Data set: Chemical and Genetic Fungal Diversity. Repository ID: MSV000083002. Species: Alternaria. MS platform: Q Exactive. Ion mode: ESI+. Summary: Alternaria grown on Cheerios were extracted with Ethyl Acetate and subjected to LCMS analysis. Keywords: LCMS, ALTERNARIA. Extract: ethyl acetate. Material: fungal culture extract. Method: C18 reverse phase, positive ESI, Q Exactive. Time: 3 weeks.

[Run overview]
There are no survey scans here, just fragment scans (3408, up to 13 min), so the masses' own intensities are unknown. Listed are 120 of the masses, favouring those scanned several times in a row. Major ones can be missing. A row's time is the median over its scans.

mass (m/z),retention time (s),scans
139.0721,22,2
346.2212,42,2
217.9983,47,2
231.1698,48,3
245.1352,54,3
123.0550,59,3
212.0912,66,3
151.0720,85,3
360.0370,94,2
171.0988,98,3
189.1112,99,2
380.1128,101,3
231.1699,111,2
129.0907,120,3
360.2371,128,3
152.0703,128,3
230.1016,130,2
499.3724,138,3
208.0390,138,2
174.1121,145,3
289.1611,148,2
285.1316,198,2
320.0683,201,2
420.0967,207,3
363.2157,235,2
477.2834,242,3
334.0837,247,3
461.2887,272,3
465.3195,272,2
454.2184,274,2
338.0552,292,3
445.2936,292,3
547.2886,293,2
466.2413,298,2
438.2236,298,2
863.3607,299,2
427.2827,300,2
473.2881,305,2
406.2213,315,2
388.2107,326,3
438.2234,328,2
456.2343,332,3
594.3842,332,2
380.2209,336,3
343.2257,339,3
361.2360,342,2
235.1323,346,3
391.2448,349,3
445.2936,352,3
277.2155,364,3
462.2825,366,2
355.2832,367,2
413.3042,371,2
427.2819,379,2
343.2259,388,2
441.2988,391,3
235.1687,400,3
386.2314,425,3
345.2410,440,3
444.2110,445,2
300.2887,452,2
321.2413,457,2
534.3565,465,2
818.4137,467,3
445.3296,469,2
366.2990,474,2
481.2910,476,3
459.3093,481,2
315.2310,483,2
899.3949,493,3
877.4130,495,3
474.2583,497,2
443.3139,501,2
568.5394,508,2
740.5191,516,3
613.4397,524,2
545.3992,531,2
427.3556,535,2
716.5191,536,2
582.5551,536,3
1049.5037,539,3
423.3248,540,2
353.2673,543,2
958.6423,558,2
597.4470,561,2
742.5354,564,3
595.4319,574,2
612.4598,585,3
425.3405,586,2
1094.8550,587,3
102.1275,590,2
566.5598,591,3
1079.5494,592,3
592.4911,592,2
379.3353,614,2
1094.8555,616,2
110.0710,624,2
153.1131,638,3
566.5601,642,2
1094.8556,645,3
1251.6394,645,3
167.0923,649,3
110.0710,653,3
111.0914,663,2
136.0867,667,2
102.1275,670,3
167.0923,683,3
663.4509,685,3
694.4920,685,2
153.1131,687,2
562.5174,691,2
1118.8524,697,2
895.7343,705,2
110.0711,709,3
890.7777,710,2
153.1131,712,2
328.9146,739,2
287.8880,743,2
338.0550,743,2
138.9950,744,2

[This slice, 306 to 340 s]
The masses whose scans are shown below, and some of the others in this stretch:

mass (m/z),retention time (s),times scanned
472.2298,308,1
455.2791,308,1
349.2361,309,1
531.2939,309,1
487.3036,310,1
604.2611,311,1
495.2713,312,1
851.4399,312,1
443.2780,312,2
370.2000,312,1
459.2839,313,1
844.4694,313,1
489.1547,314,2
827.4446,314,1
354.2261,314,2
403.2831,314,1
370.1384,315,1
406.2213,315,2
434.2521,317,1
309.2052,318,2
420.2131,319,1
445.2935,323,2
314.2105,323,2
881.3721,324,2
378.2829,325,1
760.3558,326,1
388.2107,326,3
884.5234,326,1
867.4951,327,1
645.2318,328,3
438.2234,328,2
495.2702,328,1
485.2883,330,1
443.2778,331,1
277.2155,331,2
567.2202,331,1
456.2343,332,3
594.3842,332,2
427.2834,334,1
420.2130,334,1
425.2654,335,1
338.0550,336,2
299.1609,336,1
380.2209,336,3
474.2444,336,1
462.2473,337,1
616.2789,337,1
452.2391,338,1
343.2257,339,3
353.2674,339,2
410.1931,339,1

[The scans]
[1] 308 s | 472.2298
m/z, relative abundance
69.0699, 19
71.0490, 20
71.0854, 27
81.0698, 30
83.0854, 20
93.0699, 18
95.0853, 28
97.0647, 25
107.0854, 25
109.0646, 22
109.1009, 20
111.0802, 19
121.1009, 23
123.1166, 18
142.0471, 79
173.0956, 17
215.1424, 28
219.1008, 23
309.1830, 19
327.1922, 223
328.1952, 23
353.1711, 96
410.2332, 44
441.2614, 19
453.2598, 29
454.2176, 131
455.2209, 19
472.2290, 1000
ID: Ion C24H35NNaO7+, likely [M+Na]+ of C24H35NO7; structure open.
Peak formulas, by exact mass: 472.2290: C24H35NNaO7+ (precursor) | 454.2176: C24H33NNaO6+ loss of H2O | 353.1711: C20H26NaO4+ | 327.1922: C19H28NaO3+ | 219.1008: C13H15O3+ | 215.1424: C15H19O+ | 173.0956: C12H13O+ | 142.0471: C4H9NNaO3+ | 123.1166: C9H15+ | 121.1009: C9H13+ | 111.0802: C7H11O+ | 109.1009: C8H13+ | 109.0646: C7H9O+ | 107.0854: C8H11+ | 97.0647: C6H9O+ | 95.0853: C7H11+ | 93.0699: C7H9+ | 83.0854: C6H11+ | 81.0698: C6H9+ | 71.0854: C5H11+ | 71.0490: C4H7O+ | 69.0699: C5H9+

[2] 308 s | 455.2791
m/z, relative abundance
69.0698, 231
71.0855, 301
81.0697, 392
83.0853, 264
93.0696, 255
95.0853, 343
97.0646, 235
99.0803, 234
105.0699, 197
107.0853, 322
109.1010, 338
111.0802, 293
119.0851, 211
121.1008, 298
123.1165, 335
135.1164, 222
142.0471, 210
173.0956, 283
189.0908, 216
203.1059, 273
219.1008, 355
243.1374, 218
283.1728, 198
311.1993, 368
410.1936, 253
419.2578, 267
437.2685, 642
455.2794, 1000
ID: Ion formula C28H39O5+; adduct and structure open.
Peak formulas, by exact mass: 455.2794: C28H39O5+ (precursor) | 437.2685: C28H37O4+ loss of H2O | 419.2578: C28H35O3+ loss of 2 H2O | 311.1993: C21H27O2+ | 243.1374: C16H19O2+ | 219.1008: C13H15O3+ | 203.1059: C13H15O2+ | 189.0908: C12H13O2+ | 173.0956: C12H13O+ | 135.1164: C10H15+ | 123.1165: C9H15+ | 121.1008: C9H13+ | 119.0851: C9H11+ | 111.0802: C7H11O+ | 109.1010: C8H13+ | 107.0853: C8H11+ | 105.0699: C8H9+ | 99.0803: C6H11O+ | 97.0646: C6H9O+ | 95.0853: C7H11+ | 93.0696: C7H9+ | 83.0853: C6H11+ | 81.0697: C6H9+ | 71.0855: C5H11+ | 69.0698: C5H9+

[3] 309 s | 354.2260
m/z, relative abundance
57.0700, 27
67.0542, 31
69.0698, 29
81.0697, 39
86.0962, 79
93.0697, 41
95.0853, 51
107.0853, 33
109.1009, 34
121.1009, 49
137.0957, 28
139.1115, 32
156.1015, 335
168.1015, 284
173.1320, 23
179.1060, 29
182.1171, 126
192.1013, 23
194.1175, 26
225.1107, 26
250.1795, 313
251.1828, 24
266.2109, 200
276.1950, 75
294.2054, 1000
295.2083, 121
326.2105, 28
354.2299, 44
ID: Ion C19H32NO5+, likely [M+H]+ of C19H31NO5; structure open.
Peak formulas, by exact mass: 354.2299: C19H32NO5+ (precursor) | 294.2054: C17H28NO3+ loss of C2H4O2 | 276.1950: C17H26NO2+ loss of C2H6O3 | 266.2109: C16H28NO2+ loss of C3H4O3 | 250.1795: C15H24NO2+ | 182.1171: C10H16NO2+ | 168.1015: C9H14NO2+ | 156.1015: C8H14NO2+ | 121.1009: C9H13+ | 95.0853: C7H11+ | 93.0697: C7H9+ | 86.0962: C5H12N+

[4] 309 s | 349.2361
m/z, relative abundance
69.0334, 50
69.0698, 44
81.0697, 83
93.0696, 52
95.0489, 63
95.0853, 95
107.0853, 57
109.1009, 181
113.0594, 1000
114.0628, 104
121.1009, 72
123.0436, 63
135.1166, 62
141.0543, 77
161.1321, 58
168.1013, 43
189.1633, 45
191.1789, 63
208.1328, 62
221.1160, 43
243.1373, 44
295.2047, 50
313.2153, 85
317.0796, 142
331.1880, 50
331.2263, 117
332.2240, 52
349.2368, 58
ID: Ion formula C21H33O4+; adduct and structure open. Class: Prenol lipids.
Peak formulas, by exact mass: 349.2368: C21H33O4+ (precursor) | 331.2263: C21H31O3+ loss of H2O | 313.2153: C21H29O2+ loss of 2 H2O | 295.2047: C21H27O+ loss of 3 H2O | 221.1160: C13H17O3+ | 191.1789: C14H23+ | 189.1633: C14H21+ | 161.1321: C12H17+ | 141.0543: C7H9O3+ | 135.1166: C10H15+ | 123.0436: C7H7O2+ | 121.1009: C9H13+ | 113.0594: C6H9O2+ | 109.1009: C8H13+ | 107.0853: C8H11+ | 95.0853: C7H11+ | 95.0489: C6H7O+ | 93.0696: C7H9+ | 81.0697: C6H9+ | 69.0698: C5H9+ | 69.0334: C4H5O+

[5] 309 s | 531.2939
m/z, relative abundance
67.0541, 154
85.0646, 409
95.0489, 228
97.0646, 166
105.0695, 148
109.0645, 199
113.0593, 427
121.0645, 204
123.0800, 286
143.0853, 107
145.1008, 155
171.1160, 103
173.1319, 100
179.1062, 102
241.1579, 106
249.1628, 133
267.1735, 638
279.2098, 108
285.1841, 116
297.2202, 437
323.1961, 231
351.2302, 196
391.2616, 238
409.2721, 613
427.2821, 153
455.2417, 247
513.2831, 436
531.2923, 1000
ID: Ion formula C30H43O8+; adduct and structure open.
Peak formulas, by exact mass: 531.2923: C30H43O8+ (precursor) | 513.2831: C30H41O7+ loss of H2O | 455.2417: C27H35O6+ loss of C3H8O2 | 427.2821: C27H39O4+ | 409.2721: C27H37O3+ | 391.2616: C27H35O2+ | 351.2302: C24H31O2+ | 297.2202: C21H29O+ | 285.1841: C19H25O2+ | 279.2098: C21H27+ | 267.1735: C19H23O+ | 249.1628: C19H21+ | 241.1579: C17H21O+ | 179.1062: C11H15O2+ | 173.1319: C13H17+ | 171.1160: C13H15+ | 145.1008: C11H13+ | 143.0853: C11H11+ | 123.0800: C8H11O+ | 121.0645: C8H9O+ | 113.0593: C6H9O2+ | 109.0645: C7H9O+ | 105.0695: C8H9+ | 97.0646: C6H9O+ | 95.0489: C6H7O+ | 85.0646: C5H9O+ | 67.0541: C5H7+

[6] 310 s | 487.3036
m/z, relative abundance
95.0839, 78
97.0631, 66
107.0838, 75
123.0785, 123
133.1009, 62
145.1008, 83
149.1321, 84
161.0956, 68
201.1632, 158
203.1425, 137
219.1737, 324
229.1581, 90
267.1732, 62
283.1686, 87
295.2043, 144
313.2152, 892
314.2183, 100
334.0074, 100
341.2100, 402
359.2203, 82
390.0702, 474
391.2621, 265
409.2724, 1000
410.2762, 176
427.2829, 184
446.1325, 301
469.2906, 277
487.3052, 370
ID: Ion C29H43O6+, likely [M+H]+ of C29H42O6; structure open.
Peak formulas, by exact mass: 487.3052: C29H43O6+ (precursor) | 427.2829: C27H39O4+ loss of C2H4O2 | 409.2724: C27H37O3+ loss of C2H6O3 | 391.2621: C27H35O2+ | 359.2203: C22H31O4+ | 341.2100: C22H29O3+ | 313.2152: C21H29O2+ | 295.2043: C21H27O+ | 283.1686: C19H23O2+ | 267.1732: C19H23O+ | 229.1581: C16H21O+ | 219.1737: C15H23O+ | 203.1425: C14H19O+ | 201.1632: C15H21+ | 161.0956: C11H13O+ | 149.1321: C11H17+ | 145.1008: C11H13+ | 133.1009: C10H13+

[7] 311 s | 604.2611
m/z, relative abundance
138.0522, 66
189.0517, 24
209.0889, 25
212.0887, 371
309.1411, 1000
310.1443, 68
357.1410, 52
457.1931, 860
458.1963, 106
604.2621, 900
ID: Ion C31H39N3NaO8+, likely [M+Na]+ of C31H39N3O8; structure open.
Peak formulas, by exact mass: 604.2621: C31H39N3NaO8+ (precursor) | 457.1931: C22H30N2NaO7+ | 357.1410: C17H22N2NaO5+ | 309.1411: C13H22N2NaO5+ | 212.0887: C8H15NNaO4+ | 138.0522: C5H9NNaO2+

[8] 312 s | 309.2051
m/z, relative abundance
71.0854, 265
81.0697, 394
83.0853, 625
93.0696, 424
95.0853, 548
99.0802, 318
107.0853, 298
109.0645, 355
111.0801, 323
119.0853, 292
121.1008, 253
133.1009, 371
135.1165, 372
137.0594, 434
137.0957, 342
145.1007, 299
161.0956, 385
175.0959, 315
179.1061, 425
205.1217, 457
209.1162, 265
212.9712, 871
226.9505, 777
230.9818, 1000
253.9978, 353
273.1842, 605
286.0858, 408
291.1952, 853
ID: Tentative composition C18H29O4+.
Peak formulas, by exact mass: 291.1952: C18H27O3+ loss of H2O | 273.1842: C18H25O2+ loss of 2 H2O | 209.1162: C12H17O3+ | 205.1217: C13H17O2+ | 179.1061: C11H15O2+ | 175.0959: C8H15O4+ | 161.0956: C11H13O+ | 145.1007: C11H13+ | 137.0957: C9H13O+ | 137.0594: C8H9O2+ | 135.1165: C10H15+ | 133.1009: C10H13+ | 121.1008: C9H13+ | 119.0853: C9H11+ | 111.0801: C7H11O+ | 109.0645: C7H9O+ | 107.0853: C8H11+ | 99.0802: C6H11O+ | 95.0853: C7H11+ | 93.0696: C7H9+ | 83.0853: C6H11+ | 81.0697: C6H9+ | 71.0854: C5H11+

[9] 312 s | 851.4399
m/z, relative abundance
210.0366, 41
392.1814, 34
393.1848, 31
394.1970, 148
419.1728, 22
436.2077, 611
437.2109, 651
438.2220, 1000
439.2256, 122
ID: Tentatively Tentoxin, CC(C)CC1NC(=O)C(C)N(C)C(=O)CNC(=O)C(=Cc2ccccc2)N(C)C1=O or a related isomer (C22H30N4O4, [2M+Na]+). This ion alone may not settle the call.

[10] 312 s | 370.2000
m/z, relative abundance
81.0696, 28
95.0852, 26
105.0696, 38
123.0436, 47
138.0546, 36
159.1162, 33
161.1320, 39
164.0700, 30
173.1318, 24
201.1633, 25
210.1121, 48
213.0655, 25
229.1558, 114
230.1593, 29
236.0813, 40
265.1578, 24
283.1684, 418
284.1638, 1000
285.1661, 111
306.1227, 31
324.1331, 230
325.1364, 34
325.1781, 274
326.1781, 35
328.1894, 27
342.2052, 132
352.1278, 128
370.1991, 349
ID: Tentative composition C22H28NO4+.
Peak formulas, by exact mass: 370.1991: C22H28NO4+ (precursor) | 342.2052: C21H28NO3+ loss of CO | 325.1781: C21H25O3+ loss of CH3NO | 284.1638: C18H22NO2+ loss of C4H6O2 | 283.1684: C19H23O2+ loss of C3H5NO2 | 210.1121: C11H16NO3+ | 123.0436: C7H7O2+

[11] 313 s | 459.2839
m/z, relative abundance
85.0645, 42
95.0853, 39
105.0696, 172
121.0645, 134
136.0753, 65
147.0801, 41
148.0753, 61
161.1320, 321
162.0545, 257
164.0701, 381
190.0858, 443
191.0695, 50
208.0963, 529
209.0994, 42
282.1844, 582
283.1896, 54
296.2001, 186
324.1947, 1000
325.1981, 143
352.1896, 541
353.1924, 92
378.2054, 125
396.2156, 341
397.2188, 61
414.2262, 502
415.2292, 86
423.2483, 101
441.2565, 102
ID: Tentative composition C26H39N2O5+.
Peak formulas, by exact mass: 414.2262: C24H32NO5+ loss of C2H7N | 396.2156: C24H30NO4+ | 378.2054: C24H28NO3+ | 324.1947: C21H26NO2+ | 296.2001: C20H26NO+ | 282.1844: C19H24NO+ | 208.0963: C11H14NO3+ | 191.0695: C11H11O3+ | 190.0858: C11H12NO2+ | 164.0701: C9H10NO2+ | 162.0545: C9H8NO2+ | 161.1320: C12H17+ | 148.0753: C9H10NO+ | 147.0801: C10H11O+ | 136.0753: C8H10NO+ | 121.0645: C8H9O+ | 105.0696: C8H9+ | 85.0645: C5H9O+

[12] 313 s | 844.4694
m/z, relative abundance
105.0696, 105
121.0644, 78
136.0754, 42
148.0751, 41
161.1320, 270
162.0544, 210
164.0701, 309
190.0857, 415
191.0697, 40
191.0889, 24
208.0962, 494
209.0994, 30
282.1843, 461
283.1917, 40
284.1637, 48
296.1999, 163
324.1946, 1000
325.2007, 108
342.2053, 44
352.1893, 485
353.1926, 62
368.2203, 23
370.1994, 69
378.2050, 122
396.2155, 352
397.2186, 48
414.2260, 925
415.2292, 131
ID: Small ions: 161.1320 C12H17+, 121.0644 C8H9O+, 105.0696 C8H9+.

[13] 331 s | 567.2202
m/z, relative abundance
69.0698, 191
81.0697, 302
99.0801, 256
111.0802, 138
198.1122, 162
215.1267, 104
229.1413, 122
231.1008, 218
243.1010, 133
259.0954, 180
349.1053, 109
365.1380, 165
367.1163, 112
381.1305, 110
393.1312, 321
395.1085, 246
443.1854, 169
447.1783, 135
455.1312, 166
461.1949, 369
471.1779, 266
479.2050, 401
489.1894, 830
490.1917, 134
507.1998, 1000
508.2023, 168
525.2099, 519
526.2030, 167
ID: Ion formula C31H35O10+; adduct and structure open.
Peak formulas, by exact mass: 525.2099: C29H33O9+ loss of C2H2O | 507.1998: C29H31O8+ loss of C2H4O2 | 489.1894: C29H29O7+ loss of C2H6O3 | 479.2050: C28H31O7+ loss of C3H4O3 | 471.1779: C29H27O6+ | 461.1949: C28H29O6+ | 455.1312: C24H23O9+ | 447.1783: C27H27O6+ | 443.1854: C28H27O5+ | 393.1312: C23H21O6+ | 367.1163: C21H19O6+ | 365.1380: C22H21O5+ | 349.1053: C21H17O5+ | 259.0954: C15H15O4+ | 243.1010: C15H15O3+ | 231.1008: C14H15O3+ | 215.1267: C11H19O4+ | 111.0802: C7H11O+ | 99.0801: C6H11O+ | 81.0697: C6H9+ | 69.0698: C5H9+

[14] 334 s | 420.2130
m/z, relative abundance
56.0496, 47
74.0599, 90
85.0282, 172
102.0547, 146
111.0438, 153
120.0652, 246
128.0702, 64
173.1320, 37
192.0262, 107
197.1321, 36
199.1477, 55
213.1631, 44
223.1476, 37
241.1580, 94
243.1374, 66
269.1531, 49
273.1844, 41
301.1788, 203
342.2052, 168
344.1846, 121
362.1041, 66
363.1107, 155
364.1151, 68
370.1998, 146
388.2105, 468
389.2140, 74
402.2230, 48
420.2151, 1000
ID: Tentative composition C24H31NNaO4+. A better scan would help confirm this.
Peak formulas, by exact mass: 420.2151: C24H31NNaO4+ (precursor) | 370.1998: C22H28NO4+ loss of C2H3Na | 344.1846: C20H26NO4+ loss of C4H5Na | 342.2052: C21H28NO3+ loss of C3H3NaO | 301.1788: C19H25O3+ | 273.1844: C18H25O2+ | 269.1531: C18H21O2+ | 243.1374: C16H19O2+ | 241.1580: C17H21O+ | 223.1476: C17H19+ | 213.1631: C16H21+ | 199.1477: C15H19+ | 197.1321: C15H17+ | 192.0262: C7H7NNaO4+ | 173.1320: C13H17+ | 128.0702: C6H10NO2+ | 120.0652: C4H10NO3+ | 111.0438: C6H7O2+ | 102.0547: C4H8NO2+ | 85.0282: C4H5O2+ | 74.0599: C3H8NO+ | 56.0496: C3H6N+

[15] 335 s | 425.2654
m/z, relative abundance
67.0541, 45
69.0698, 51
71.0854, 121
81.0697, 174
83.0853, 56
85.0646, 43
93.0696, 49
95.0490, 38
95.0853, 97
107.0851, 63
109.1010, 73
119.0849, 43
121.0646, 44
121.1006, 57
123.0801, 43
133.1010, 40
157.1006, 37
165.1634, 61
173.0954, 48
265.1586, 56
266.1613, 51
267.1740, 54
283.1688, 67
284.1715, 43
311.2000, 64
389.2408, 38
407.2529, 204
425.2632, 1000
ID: Ion C25H38NaO4+, likely [M+Na]+ of C25H38O4; structure open.
Possible structures for C25H38O4 [M+Na]+ (probability): 0.21 Oxprenoate, CCCC1CC2=CC(=O)CCC2(C)C2CCC3(C)C(CCC3(O)CCC(=O)O)C12 | 0.12 CC(C)=CC1CC(C)C2(CCC3(C)CC4C5C(=CCC32)COC5(O)CC4(C)O)O1 | 0.09 Drophiobolin A, CC1=CC(=O)C2C(C=O)=CCC3C(C)(CCC3(O)C(C)CCCC(C)(C)O)CC12 | 0.08 CC(C)=CC1CC(C)C2(CCC3(C)CC4C5C(=CCC32)C(O)OC5CC4(C)O)O1 | 0.03 CC(C)=CC1CC(C)C2(CCC3(C)CC4C(C(=O)CC4(C)O)C(CO)=CCC32)O1 (in silico) | 0.47 other
Peak formulas, by exact mass: 425.2632: C25H38NaO4+ (precursor) | 311.2000: C21H27O2+ | 283.1688: C19H23O2+ | 267.1740: C19H23O+ | 173.0954: C12H13O+ | 165.1634: C12H21+ | 157.1006: C12H13+ | 133.1010: C10H13+ | 123.0801: C8H11O+ | 121.1006: C9H13+ | 121.0646: C8H9O+ | 119.0849: C9H11+ | 109.1010: C8H13+ | 107.0851: C8H11+ | 95.0853: C7H11+ | 95.0490: C6H7O+ | 93.0696: C7H9+ | 85.0646: C5H9O+ | 83.0853: C6H11+ | 81.0697: C6H9+ | 71.0854: C5H11+ | 69.0698: C5H9+ | 67.0541: C5H7+

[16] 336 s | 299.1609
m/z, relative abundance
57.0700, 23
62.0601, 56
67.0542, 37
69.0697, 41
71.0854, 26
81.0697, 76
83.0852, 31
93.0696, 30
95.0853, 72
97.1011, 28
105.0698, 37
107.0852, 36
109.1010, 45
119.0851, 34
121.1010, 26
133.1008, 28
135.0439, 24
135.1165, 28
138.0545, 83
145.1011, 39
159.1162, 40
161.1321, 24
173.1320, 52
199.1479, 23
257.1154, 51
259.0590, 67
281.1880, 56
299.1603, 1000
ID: Ion C17H24NaO3+, likely [M+Na]+ of C17H24O3; structure open.
Peak formulas, by exact mass: 299.1603: C17H24NaO3+ (precursor) | 199.1479: C15H19+ | 173.1320: C13H17+ | 161.1321: C12H17+ | 159.1162: C12H15+ | 145.1011: C11H13+ | 135.1165: C10H15+ | 135.0439: C8H7O2+ | 133.1008: C10H13+ | 121.1010: C9H13+ | 119.0851: C9H11+ | 109.1010: C8H13+ | 107.0852: C8H11+ | 105.0698: C8H9+ | 97.1011: C7H13+ | 95.0853: C7H11+ | 93.0696: C7H9+ | 83.0852: C6H11+ | 81.0697: C6H9+ | 71.0854: C5H11+ | 69.0697: C5H9+ | 67.0542: C5H7+ | 57.0700: C4H9+

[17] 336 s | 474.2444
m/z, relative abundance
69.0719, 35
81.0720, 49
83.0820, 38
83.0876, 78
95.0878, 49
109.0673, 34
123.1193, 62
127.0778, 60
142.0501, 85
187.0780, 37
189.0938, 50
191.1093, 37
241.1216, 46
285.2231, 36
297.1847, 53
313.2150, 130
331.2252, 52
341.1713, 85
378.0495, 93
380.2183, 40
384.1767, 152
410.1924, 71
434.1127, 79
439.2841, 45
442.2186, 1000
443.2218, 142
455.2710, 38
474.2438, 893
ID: Tentative composition C24H37NNaO7+.
Peak formulas, by exact mass: 474.2438: C24H37NNaO7+ (precursor) | 442.2186: C23H33NNaO6+ loss of CH4O | 384.1767: C20H27NNaO5+ loss of C4H10O2 | 380.2183: C22H31NNaO3+ loss of C2H6O4 | 341.1713: C19H26NaO4+ | 331.2252: C21H31O3+ | 313.2150: C21H29O2+ | 297.1847: C20H25O2+ | 241.1216: C16H17O2+ | 142.0501: C6H8NO3+

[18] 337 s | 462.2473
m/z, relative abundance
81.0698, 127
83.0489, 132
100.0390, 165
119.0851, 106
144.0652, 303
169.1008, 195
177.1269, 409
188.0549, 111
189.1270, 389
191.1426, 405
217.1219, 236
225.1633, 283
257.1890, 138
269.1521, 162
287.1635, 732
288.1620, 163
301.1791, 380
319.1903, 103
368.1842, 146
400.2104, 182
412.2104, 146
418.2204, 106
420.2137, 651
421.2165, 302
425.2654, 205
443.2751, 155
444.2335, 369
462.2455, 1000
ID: Formula C25H35NO7 ([M+H]+), rings plus double bonds: 9. No structure assigned.
Peak formulas, by exact mass: 462.2455: C25H36NO7+ (precursor) | 420.2137: C23H32O7+• | 418.2204: C23H32NO6+ loss of C2H4O | 412.2104: C24H30NO5+ | 400.2104: C23H30NO5+ loss of C2H6O2 | 368.1842: C22H26NO4+ | 319.1903: C19H27O4+ | 301.1791: C19H25O3+ | 287.1635: C18H23O3+ | 269.1521: C18H21O2+ | 257.1890: C18H25O+ | 225.1633: C17H21+ | 217.1219: C14H17O2+ | 191.1426: C13H19O+ | 189.1270: C13H17O+ | 188.0549: C7H10NO5+ | 177.1269: C12H17O+ | 169.1008: C13H13+ | 144.0652: C6H10NO3+ | 119.0851: C9H11+ | 100.0390: C4H6NO2+ | 83.0489: C5H7O+ | 81.0698: C6H9+

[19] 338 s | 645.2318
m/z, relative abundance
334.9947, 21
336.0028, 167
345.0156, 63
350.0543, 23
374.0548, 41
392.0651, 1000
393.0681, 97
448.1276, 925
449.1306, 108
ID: Tentative composition C33H39O13+. The selected precursor is its M+2 isotope peak.

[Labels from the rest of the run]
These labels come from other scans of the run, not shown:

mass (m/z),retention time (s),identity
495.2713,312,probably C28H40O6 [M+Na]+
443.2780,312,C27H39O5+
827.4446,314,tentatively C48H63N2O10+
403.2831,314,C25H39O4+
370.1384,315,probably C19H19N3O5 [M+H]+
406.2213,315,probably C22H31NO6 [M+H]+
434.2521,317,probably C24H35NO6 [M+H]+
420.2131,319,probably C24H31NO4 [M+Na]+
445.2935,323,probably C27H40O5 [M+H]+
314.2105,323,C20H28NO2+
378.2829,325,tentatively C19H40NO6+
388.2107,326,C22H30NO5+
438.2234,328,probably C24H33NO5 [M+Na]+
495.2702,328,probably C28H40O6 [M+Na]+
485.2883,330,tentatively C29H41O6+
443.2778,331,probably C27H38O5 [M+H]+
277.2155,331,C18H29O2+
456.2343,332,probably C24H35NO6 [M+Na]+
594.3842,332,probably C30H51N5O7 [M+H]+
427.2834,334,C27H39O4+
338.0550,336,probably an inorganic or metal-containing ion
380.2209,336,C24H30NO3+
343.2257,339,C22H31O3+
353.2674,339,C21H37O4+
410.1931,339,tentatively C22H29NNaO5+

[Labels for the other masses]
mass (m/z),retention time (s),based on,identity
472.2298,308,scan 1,probably C24H35NO7 [M+Na]+
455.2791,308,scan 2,C28H39O5+
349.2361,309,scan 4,C21H33O4+
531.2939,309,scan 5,C30H43O8+
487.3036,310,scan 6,probably C29H42O6 [M+H]+
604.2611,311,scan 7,probably C31H39N3O8 [M+Na]+
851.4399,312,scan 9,"tentatively Tentoxin or an isomer, C22H30N4O4 [2M+Na]+"
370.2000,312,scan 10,tentatively C22H28NO4+
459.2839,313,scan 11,tentatively C26H39N2O5+
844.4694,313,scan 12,unlabelled
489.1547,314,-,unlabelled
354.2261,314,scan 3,probably C19H31NO5 [M+H]+
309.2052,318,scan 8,tentatively C18H29O4+
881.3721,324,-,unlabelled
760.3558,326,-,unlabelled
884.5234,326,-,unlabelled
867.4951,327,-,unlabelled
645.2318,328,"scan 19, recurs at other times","perhaps an isotope peak of C33H39O13+ (perhaps background, or a peak's tail)"
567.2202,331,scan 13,C31H35O10+
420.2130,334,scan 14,tentatively C24H31NNaO4+
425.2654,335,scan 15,probably C25H38O4 [M+Na]+
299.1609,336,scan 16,probably C17H24O3 [M+Na]+
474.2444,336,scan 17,tentatively C24H37NNaO7+
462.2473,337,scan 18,probably C25H35NO7 [M+H]+
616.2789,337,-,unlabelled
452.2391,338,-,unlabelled